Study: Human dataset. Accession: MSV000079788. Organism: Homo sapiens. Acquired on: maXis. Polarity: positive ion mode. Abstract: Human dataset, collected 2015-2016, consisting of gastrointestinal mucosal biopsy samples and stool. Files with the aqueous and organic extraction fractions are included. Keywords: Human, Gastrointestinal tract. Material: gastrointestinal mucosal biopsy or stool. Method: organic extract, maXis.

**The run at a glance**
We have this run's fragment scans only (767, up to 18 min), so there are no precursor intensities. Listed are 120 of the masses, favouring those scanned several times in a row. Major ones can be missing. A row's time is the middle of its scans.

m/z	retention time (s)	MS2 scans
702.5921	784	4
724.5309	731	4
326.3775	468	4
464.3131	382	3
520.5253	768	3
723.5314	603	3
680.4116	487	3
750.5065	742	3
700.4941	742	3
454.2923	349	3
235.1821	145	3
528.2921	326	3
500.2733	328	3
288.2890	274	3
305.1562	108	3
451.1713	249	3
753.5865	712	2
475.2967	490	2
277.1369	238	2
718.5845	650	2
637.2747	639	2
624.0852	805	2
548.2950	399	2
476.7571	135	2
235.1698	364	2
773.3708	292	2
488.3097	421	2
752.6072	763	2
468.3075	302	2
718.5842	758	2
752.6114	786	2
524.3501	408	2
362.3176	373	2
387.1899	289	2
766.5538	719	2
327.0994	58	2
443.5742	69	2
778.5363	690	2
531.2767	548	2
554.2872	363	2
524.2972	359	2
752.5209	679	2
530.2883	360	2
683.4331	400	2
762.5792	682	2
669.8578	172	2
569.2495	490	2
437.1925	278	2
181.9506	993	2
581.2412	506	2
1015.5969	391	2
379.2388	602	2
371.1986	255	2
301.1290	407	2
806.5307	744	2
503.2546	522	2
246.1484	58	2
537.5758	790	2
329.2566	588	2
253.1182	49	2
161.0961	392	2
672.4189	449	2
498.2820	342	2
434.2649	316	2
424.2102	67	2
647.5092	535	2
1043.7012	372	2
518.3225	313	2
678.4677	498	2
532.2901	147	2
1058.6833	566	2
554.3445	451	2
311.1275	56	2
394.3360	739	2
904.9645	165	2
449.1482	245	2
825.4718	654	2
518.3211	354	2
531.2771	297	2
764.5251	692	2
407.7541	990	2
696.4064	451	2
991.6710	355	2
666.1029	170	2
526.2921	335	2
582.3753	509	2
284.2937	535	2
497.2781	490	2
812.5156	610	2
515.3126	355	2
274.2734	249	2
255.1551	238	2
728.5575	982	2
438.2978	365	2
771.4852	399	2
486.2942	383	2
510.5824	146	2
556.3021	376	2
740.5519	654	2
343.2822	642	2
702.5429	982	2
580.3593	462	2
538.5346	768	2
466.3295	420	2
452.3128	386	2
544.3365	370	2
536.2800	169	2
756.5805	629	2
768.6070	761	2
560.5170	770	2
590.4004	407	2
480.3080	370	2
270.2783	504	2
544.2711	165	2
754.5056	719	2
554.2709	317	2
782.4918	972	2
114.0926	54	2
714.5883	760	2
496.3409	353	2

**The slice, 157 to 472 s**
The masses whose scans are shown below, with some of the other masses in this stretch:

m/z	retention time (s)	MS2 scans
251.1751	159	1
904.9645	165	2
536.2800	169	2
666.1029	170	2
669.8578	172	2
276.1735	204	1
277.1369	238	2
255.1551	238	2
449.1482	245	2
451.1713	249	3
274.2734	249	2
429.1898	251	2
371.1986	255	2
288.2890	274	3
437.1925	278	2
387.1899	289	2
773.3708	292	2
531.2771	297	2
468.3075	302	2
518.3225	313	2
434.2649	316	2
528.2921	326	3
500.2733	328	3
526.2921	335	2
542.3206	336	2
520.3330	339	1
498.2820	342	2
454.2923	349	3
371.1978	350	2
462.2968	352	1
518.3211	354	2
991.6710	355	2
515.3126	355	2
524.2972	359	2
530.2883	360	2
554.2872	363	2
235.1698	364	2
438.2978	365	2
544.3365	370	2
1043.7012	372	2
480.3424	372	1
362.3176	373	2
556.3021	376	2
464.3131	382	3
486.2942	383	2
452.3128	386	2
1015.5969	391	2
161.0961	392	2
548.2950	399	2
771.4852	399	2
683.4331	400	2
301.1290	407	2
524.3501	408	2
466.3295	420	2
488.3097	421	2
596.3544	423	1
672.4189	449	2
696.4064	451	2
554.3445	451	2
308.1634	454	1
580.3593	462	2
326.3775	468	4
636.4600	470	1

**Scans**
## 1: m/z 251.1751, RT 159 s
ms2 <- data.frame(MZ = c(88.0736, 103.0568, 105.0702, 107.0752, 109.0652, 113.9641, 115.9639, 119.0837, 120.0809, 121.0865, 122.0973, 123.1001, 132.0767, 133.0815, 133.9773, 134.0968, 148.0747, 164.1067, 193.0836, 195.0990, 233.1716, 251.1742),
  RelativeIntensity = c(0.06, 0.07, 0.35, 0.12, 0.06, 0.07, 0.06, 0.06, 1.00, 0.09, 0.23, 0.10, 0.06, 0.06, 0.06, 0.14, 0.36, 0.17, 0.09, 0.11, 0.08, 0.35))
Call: Likely formula C14H22N2O2 ([M+H]+, ion C14H23N2O2+). Confidence 0.79.
Fragment ions:
  105.0702 C8H9+ (loss of C6H14N2O2)
  109.0652 C7H9O+ (loss of C7H14N2O)
  119.0837 C9H11+ (loss of C5H12N2O2)
  120.0809 C8H10N+ (loss of C6H13NO2)
  122.0973 C8H12N+ (loss of C6H11NO2)
  134.0968 C9H12N+ (loss of C5H11NO2)
  148.0747 C9H10NO+ (loss of C5H13NO)
  164.1067 C10H14NO+ (loss of C4H9NO)
  251.1742 precursor
Ranked candidates for C14H22N2O2 [M+H]+:
  Lidocaine-N-Oxide, CC[N+]([O-])(CC)CC(=O)Nc1c(C)cccc1C, p=0.47
  CC[N+]([O-])(CC)CC(=O)Nc1cccc(C)c1C (in silico), p=0.03
  not listed, p=0.50

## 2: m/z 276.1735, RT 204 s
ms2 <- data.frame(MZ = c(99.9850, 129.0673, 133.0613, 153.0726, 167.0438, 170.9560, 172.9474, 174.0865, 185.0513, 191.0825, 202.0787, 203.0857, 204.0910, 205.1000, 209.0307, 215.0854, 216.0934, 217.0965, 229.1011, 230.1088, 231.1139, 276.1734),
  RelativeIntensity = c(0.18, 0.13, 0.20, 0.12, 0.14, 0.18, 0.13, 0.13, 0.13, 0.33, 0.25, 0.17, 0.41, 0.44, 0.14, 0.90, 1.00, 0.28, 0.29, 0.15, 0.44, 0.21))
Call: Composition C20H22N+; not identified further. Some main peaks are unassigned, so the spectrum may be mixed.

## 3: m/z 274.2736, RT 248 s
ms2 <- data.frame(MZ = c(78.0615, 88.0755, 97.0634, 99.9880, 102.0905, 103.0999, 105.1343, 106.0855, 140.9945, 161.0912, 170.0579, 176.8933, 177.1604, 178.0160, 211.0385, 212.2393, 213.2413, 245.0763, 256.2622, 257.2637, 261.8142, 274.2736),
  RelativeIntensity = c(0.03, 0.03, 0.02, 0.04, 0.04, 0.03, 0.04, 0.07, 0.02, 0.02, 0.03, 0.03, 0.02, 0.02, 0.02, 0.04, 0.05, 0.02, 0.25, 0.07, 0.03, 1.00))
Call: Tentative composition C16H36NO2+. Confidence 0.84.
Fragment ions:
  88.0755 C4H10NO+ (loss of C12H26O)
  97.0634 C6H9O+
  102.0905 C5H12NO+ (loss of C11H24O)
  106.0855 C4H12NO2+ (loss of C12H24)
  212.2393 C14H30N+ (loss of C2H6O2)
  256.2622 C16H34NO+ (loss of H2O)
  274.2736 precursor
Ranked candidates:
  Palmitic acid, CCCCCCCCCCCCCCCC(=O)O as [M+NH4]+, p=0.28
  Lauryldiethanolamine, CCCCCCCCCCCCN(CCO)CCO as [M+H]+, p=0.07
  not listed, p=0.65

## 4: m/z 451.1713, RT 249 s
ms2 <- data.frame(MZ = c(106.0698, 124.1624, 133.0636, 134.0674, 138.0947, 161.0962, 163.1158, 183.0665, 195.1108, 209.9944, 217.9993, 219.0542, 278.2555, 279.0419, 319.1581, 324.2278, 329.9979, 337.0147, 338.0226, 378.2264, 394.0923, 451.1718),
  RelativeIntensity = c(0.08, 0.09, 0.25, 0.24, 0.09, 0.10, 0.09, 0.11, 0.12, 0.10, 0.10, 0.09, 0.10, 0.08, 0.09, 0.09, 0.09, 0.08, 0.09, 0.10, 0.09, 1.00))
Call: Tentative composition C24H28NaO7+. Another ion of the same compound would help confirm this.

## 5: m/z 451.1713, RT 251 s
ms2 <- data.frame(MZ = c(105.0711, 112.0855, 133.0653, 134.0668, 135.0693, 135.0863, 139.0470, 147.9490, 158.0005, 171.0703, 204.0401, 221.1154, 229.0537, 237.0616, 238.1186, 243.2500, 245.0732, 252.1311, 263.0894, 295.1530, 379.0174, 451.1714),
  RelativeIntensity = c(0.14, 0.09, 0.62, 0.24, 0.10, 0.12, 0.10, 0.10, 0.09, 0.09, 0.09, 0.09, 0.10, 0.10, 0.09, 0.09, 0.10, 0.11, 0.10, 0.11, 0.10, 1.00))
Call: Composition C24H28NaO7+; not identified further. Another ion of the same compound would help confirm this.

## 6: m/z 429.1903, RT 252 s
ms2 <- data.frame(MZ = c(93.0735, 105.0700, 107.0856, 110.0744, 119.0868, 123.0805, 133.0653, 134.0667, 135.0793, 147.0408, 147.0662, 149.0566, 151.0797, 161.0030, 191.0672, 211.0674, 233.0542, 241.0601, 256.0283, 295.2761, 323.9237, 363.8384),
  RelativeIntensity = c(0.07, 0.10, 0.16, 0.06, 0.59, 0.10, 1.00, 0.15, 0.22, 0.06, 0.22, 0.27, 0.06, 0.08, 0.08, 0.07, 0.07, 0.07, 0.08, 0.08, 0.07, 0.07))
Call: Tentative composition C24H29O7+. Confidence 0.78.
Fragment ions:
  105.0700 C8H9+
  107.0856 C8H11+
  119.0868 C9H11+
  123.0805 C8H11O+
  133.0653 C9H9O+
  135.0793 C9H11O+
  147.0662 C6H11O4+

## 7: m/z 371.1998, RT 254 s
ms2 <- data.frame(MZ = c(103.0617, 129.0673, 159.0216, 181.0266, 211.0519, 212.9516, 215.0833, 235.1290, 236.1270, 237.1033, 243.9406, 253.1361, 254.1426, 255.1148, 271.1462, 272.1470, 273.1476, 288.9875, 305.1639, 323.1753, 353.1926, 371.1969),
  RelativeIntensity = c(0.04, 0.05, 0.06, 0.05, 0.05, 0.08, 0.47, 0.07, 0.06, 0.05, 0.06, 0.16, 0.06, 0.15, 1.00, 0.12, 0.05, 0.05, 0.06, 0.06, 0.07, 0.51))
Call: Tentative composition C21H27N2O4+. This scan alone may not settle the call. Confidence 0.74.
Fragment ions:
  129.0673 C5H9N2O2+
  211.0519 C12H7N2O2+ (loss of C9H20O2)
  215.0833 C12H11N2O2+ (loss of C9H16O2)
  236.1270 C13H18NO3+ (loss of C8H9NO)
  237.1033 C15H13N2O+ (loss of C6H14O3)
  253.1361 C16H17N2O+ (loss of C5H10O3)
  271.1462 C16H19N2O2+ (loss of C5H8O2)
  305.1639 C20H21N2O+
  323.1753 C20H23N2O2+ (loss of CH4O2)
  371.1969 precursor

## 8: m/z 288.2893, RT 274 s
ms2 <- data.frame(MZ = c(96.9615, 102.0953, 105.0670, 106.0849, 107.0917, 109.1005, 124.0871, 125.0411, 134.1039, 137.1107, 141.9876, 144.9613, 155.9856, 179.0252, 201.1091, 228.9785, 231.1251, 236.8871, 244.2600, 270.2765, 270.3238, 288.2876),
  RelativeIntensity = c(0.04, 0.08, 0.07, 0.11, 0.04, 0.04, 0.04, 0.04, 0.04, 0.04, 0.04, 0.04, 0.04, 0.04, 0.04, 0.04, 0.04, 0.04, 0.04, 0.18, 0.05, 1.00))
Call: Tentative composition C17H38NO2+.

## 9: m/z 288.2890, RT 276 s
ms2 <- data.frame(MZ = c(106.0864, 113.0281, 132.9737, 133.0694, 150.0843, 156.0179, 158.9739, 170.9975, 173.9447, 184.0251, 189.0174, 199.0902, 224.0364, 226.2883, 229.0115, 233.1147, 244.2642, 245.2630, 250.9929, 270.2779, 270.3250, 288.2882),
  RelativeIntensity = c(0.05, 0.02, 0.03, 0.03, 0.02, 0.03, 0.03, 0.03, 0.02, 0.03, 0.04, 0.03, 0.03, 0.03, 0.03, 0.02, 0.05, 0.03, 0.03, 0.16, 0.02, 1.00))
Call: Tentative composition C17H38NO2+.

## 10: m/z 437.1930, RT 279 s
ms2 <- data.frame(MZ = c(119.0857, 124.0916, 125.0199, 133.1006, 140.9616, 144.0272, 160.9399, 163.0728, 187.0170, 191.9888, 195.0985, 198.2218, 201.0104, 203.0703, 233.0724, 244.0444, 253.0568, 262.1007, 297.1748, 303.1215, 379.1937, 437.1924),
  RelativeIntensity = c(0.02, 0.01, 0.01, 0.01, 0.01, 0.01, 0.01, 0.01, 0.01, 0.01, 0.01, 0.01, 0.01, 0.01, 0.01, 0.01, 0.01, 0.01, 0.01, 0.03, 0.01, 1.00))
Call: Tentative composition C24H30NaO6+. This scan alone may not settle the call.

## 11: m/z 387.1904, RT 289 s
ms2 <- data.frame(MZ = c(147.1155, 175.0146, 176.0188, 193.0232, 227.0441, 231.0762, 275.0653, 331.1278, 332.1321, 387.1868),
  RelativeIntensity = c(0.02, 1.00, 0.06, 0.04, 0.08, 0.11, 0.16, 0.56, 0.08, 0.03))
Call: Tentative composition C19H32O6P+. Confidence 0.66.
Fragment ions:
  175.0146 C6H8O4P+
  227.0441 C10H12O4P+ (loss of C9H20O2)
  231.0762 C10H16O4P+ (loss of C9H16O2)
  275.0653 C11H16O6P+ (loss of C8H16)
  331.1278 C15H24O6P+ (loss of C4H8)
Ranked candidates for C19H31O6P [M+H]+:
  CC(C)(C)c1ccc(OP2(=O)OCC(CO)(CO)CO2)c(C(C)(C)C)c1 (in silico), p=0.18
  not listed, p=0.82

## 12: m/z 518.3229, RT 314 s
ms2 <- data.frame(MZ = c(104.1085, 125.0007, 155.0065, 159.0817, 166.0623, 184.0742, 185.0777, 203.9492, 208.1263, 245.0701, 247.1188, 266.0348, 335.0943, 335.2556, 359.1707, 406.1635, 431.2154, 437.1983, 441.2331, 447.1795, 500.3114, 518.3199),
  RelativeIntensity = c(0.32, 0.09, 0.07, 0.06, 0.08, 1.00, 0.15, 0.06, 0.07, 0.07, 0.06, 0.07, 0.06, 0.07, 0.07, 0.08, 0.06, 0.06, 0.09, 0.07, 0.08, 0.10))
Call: A weak lead: LPC 18:3, C26H48NO7P, [M+H]+. Confidence 0.59.
Fragment ions:
  104.1085 C5H14NO+
  125.0007 C2H6O4P+
  159.0817 C11H11O+
  166.0623 C5H13NO3P+
  335.2556 C21H35O3+ (loss of C5H14NO4P)
  431.2154 C21H36O7P+ (loss of C5H13N)
  500.3114 C26H47NO6P+ (loss of H2O)
  518.3199 precursor

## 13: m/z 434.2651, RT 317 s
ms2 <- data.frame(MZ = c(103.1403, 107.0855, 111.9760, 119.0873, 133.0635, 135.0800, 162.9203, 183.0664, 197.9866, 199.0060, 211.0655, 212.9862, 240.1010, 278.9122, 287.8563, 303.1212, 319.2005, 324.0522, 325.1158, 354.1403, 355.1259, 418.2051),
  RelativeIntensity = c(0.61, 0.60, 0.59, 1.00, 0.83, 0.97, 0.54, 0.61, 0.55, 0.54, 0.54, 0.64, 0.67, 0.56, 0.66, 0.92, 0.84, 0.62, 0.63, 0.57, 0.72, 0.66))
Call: Tentative composition C21H41NO6P+. Another ion of the same compound would help confirm this. Some main peaks are unassigned, so the spectrum may be mixed.

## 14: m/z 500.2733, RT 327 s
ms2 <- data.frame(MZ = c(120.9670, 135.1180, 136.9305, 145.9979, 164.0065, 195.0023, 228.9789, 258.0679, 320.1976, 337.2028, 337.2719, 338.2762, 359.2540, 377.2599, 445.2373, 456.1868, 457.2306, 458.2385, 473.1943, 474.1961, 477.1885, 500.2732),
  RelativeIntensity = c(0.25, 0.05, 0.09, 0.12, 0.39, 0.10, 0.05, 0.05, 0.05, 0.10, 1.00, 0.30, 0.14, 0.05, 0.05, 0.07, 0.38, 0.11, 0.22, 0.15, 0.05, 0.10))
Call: Probably LPE 18:2, C23H44NO7P, as [M+Na]+. Confidence 0.88.
Fragment ions:
  120.9670 C2H2O4P+
  135.1180 C10H15+
  145.9979 C2H6NNaO3P+
  164.0065 C2H8NNaO4P+
  195.0023 C3H9NaO6P+
  359.2540 C21H36NaO3+ (loss of C2H8NO4P)
  457.2306 C21H39NaO7P+ (loss of C2H5N)
  500.2732 precursor

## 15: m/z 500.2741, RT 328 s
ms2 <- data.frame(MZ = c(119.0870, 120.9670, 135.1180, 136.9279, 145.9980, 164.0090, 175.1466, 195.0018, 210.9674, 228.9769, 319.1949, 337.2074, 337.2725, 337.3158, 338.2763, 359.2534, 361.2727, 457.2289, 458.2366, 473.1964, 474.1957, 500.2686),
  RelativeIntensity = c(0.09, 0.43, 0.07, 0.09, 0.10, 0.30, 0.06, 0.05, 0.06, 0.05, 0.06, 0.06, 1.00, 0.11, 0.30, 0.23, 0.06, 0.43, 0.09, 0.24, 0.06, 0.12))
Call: Probably LPE 18:2, C23H44NO7P, as [M+Na]+. Confidence 0.88.
Fragment ions:
  119.0870 C9H11+
  120.9670 C2H2O4P+
  135.1180 C10H15+
  145.9980 C2H6NNaO3P+
  195.0018 C3H9NaO6P+
  359.2534 C21H36NaO3+ (loss of C2H8NO4P)
  361.2727 C21H38NaO3+ (loss of C2H6NO4P)
  457.2289 C21H39NaO7P+ (loss of C2H5N)
  500.2686 precursor

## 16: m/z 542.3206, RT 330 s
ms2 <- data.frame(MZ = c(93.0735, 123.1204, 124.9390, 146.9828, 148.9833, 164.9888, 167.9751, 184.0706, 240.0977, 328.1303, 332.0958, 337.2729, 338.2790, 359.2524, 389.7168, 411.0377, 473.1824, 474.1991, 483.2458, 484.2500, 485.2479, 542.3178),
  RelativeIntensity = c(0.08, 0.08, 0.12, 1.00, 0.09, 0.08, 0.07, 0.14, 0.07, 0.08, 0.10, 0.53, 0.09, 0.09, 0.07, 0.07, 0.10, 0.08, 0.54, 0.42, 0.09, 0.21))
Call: Probably LPC 18:2, C26H50NO7P, as [M+Na]+. Confidence 0.70.
Fragment ions:
  328.1303 C13H24NNaO5P+
  483.2458 C23H41NaO7P+ (loss of C3H9N)
  542.3178 precursor

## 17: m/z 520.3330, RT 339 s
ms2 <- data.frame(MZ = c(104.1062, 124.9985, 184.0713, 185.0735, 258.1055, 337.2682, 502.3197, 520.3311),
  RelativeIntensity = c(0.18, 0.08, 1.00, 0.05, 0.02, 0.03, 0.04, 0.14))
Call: Likely formula C26H50NO7P ([M+H]+, ion C26H51NO7P+). Confidence 0.98. Likely class: Glycerophospholipids.
Fragment ions:
  104.1062 C5H14NO+
  124.9985 C2H6O4P+

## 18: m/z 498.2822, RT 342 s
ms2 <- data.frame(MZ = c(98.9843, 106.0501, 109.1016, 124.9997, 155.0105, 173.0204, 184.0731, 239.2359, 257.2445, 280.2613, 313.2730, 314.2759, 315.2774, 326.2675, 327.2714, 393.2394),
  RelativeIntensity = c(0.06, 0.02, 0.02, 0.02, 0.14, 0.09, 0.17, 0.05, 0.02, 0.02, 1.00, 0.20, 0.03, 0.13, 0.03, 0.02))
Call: A weak lead: LPS 16:0, C22H44NO9P, [M+H]+. Confidence 0.57.
Fragment ions:
  98.9843 H4O4P+
  155.0105 C3H8O5P+
  173.0204 C3H10O6P+
  239.2359 C16H31O+
  313.2730 C19H37O3+ (loss of C3H8NO6P)
  326.2675 C19H36NO3+ (loss of C3H9O6P)

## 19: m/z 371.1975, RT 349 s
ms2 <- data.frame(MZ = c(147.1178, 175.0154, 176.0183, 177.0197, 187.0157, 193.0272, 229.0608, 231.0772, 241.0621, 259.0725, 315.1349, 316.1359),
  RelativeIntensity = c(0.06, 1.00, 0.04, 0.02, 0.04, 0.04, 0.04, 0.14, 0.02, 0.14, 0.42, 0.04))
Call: Tentative composition C19H32O5P+. This scan alone may not settle the call. Confidence 0.72.
Fragment ions:
  147.1178 C11H15+
  175.0154 C6H8O4P+ (loss of C13H24O)
  231.0772 C10H16O4P+ (loss of C9H16O)
  259.0725 C11H16O5P+ (loss of C8H16)
  315.1349 C15H24O5P+ (loss of C4H8)

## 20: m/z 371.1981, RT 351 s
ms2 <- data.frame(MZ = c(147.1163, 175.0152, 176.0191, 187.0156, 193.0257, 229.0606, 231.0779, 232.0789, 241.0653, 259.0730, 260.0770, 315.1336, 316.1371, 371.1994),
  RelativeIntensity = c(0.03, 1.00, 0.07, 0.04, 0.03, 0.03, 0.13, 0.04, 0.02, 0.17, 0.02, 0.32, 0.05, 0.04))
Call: Tentative composition C19H32O5P+. This scan alone may not settle the call. Confidence 0.70.
Fragment ions:
  175.0152 C6H8O4P+ (loss of C13H24O)
  231.0779 C10H16O4P+ (loss of C9H16O)
  259.0730 C11H16O5P+ (loss of C8H16)
  315.1336 C15H24O5P+ (loss of C4H8)
  371.1994 precursor

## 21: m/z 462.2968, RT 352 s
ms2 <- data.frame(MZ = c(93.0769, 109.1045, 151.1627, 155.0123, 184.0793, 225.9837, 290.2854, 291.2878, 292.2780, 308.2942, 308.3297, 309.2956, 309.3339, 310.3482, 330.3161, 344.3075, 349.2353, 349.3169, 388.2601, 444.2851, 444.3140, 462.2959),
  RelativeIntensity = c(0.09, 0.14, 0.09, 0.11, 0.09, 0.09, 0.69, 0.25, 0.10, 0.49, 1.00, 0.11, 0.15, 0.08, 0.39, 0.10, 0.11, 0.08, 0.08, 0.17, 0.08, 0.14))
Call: Tentative composition C23H45NO6P+. This scan alone may not settle the call. Confidence 0.70.
Fragment ions:
  290.2854 C20H36N+ (loss of C3H9O6P)
  308.2942 C20H38NO+ (loss of C3H7O5P)
  308.3297 C21H42N+ (loss of C2H3O6P)
  310.3482 C21H44N+ (loss of C2HO6P)
  388.2601 C20H39NO4P+ (loss of C3H6O2)
  444.2851 C23H43NO5P+ (loss of H2O)
  462.2959 precursor

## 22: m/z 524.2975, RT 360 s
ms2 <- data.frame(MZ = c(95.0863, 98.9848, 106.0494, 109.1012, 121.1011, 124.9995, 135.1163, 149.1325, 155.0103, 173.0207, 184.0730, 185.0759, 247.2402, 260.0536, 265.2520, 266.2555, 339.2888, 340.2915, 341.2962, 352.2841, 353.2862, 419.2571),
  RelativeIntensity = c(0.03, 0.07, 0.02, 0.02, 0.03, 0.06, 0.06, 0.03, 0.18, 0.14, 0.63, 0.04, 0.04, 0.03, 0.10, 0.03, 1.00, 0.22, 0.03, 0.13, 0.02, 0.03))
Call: A weak lead: LPS 18:1, C24H46NO9P, [M+H]+. Confidence 0.64.
Fragment ions:
  98.9848 H4O4P+
  124.9995 C2H6O4P+
  135.1163 C10H15+
  155.0103 C3H8O5P+
  173.0207 C3H10O6P+
  265.2520 C18H33O+
  339.2888 C21H39O3+ (loss of C3H8NO6P)
  352.2841 C21H38NO3+ (loss of C3H9O6P)

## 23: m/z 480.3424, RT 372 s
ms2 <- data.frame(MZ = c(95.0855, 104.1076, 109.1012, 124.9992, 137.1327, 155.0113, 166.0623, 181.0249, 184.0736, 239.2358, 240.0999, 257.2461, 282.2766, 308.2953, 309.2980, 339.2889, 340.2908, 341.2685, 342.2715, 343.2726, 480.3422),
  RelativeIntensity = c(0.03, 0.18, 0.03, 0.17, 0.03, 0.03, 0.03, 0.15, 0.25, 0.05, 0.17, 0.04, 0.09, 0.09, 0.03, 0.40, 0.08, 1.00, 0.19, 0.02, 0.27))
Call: Tentative composition C24H51NO6P+. This scan alone may not settle the call. Confidence 0.65.
Fragment ions:
  104.1076 C5H14NO+
  124.9992 C2H6O4P+
  181.0249 C5H10O5P+
  239.2358 C16H31O+
  282.2766 C18H36NO+ (loss of C6H15O5P)
  308.2953 C20H38NO+
  339.2889 C21H39O3+
  480.3422 precursor

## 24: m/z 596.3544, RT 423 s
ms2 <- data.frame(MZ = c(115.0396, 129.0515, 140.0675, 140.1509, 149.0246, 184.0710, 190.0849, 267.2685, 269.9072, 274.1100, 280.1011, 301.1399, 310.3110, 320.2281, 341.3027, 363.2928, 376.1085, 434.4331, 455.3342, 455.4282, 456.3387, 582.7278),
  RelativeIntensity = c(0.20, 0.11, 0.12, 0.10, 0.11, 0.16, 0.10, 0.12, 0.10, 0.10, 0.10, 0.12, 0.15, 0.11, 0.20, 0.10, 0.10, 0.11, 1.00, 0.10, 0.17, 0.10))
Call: Composition C28H55NO10P+; not identified further. Confidence 0.91. Likely class: Glycerophospholipids. This scan alone may not settle the call.
Fragment ions:
  115.0396 C5H7O3+
  149.0246 C8H5O3+
  190.0849 C11H12NO2+
  267.2685 C18H35O+
  310.3110 C20H40NO+
  341.3027 C21H41O3+
  455.3342 C26H47O6+ (loss of C2H8NO4P)

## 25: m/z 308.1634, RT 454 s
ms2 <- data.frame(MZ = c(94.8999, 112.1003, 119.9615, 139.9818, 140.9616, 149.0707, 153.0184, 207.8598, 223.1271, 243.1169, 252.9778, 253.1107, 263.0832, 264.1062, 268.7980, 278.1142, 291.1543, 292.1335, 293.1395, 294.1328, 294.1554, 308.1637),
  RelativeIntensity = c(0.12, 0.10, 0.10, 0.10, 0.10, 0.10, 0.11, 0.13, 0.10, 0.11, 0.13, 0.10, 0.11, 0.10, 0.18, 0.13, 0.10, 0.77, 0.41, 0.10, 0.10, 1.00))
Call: Likely formula C20H21NO2 ([M+H]+, ion C20H22NO2+).

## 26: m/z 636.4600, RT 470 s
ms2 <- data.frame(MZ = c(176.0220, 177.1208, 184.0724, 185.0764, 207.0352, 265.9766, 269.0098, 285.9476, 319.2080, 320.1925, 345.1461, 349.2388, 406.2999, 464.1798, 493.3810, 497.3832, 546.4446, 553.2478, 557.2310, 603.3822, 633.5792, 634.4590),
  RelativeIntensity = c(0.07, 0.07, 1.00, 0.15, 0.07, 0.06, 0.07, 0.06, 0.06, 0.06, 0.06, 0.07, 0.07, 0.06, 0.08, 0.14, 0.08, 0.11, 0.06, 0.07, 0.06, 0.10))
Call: Likely formula C33H66NO8P ([M+H]+, ion C33H67NO8P+). Confidence 0.76. Likely class: Glycerophospholipids.
Fragment ions:
  349.2388 C21H33O4+
  493.3810 C30H54O3P+

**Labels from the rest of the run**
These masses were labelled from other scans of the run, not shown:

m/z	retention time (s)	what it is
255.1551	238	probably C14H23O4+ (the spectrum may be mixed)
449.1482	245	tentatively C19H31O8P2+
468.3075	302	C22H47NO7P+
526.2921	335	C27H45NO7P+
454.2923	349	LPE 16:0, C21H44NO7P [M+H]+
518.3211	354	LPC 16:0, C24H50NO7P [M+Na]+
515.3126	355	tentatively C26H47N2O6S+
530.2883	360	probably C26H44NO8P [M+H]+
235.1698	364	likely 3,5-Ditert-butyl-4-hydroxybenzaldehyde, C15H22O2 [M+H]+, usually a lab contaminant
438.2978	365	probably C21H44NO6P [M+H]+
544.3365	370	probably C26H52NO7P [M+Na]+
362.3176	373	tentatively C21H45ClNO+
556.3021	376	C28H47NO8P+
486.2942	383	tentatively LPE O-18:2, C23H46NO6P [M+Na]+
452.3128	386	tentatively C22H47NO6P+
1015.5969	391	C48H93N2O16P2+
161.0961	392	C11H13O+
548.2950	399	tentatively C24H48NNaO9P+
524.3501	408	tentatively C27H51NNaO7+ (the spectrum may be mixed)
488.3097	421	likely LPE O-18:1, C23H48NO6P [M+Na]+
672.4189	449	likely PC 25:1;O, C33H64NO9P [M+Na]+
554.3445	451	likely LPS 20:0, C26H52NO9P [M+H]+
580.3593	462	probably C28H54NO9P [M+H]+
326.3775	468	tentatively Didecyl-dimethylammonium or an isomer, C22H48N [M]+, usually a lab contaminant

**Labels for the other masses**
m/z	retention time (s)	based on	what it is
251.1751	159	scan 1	probably C14H22N2O2 [M+H]+
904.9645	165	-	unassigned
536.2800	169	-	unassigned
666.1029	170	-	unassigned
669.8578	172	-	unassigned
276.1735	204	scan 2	probably C20H22N+ (the spectrum may be mixed)
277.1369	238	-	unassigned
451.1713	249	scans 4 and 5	tentatively C24H28NaO7+
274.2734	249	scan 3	tentatively C16H36NO2+
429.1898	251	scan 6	tentatively C24H29O7+
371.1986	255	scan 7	tentatively C21H27N2O4+
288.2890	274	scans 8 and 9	tentatively C17H38NO2+
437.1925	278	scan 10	tentatively C24H30NaO6+
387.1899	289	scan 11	tentatively C19H32O6P+
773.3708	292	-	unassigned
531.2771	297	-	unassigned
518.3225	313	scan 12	tentatively LPC 18:3, C26H48NO7P [M+H]+
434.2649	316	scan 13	tentatively C21H41NO6P+ (the spectrum may be mixed)
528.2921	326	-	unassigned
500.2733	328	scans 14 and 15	likely LPE 18:2, C23H44NO7P [M+Na]+
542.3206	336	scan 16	likely LPC 18:2, C26H50NO7P [M+Na]+
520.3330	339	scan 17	probably C26H50NO7P [M+H]+
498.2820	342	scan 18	tentatively LPS 16:0, C22H44NO9P [M+H]+
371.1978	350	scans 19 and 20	tentatively C19H32O5P+
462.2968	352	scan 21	tentatively C23H45NO6P+
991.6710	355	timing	probably [2M+H]+ of the molecule that gives 518.3211 (LPC 16:0)
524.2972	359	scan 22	tentatively LPS 18:1, C24H46NO9P [M+H]+
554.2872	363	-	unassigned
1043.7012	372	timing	probably [2M+H]+ of the molecule that gives 544.3365 (C26H52NO7P)
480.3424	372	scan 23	tentatively C24H51NO6P+
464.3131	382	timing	probably [M+H]+ of the molecule that gives 486.2942 (tentatively LPE O-18:2)
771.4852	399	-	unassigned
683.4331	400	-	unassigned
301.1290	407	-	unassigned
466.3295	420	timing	probably [M+H]+ of the molecule that gives 488.3097 (likely LPE O-18:1)
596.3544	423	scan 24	probably C28H55NO10P+
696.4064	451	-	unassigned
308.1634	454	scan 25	probably C20H21NO2 [M+H]+
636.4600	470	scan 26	probably C33H66NO8P [M+H]+

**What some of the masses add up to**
- At 354 s, 2 masses probably come from one molecule, LPC 16:0 (C24H50NO7P): 518.3211 [M+Na]+ and 991.6710 [2M+H]+.
- At 370 s, 2 masses probably come from one molecule, C26H52NO7P: 544.3365 [M+Na]+ and 1043.7012 [2M+H]+.
- At 383 s, 2 masses probably come from one molecule, tentatively LPE O-18:2 (C23H46NO6P): 486.2942 [M+Na]+ and 464.3131 [M+H]+.
- At 421 s, 2 masses probably come from one molecule, likely LPE O-18:1 (C23H48NO6P): 488.3097 [M+Na]+ and 466.3295 [M+H]+.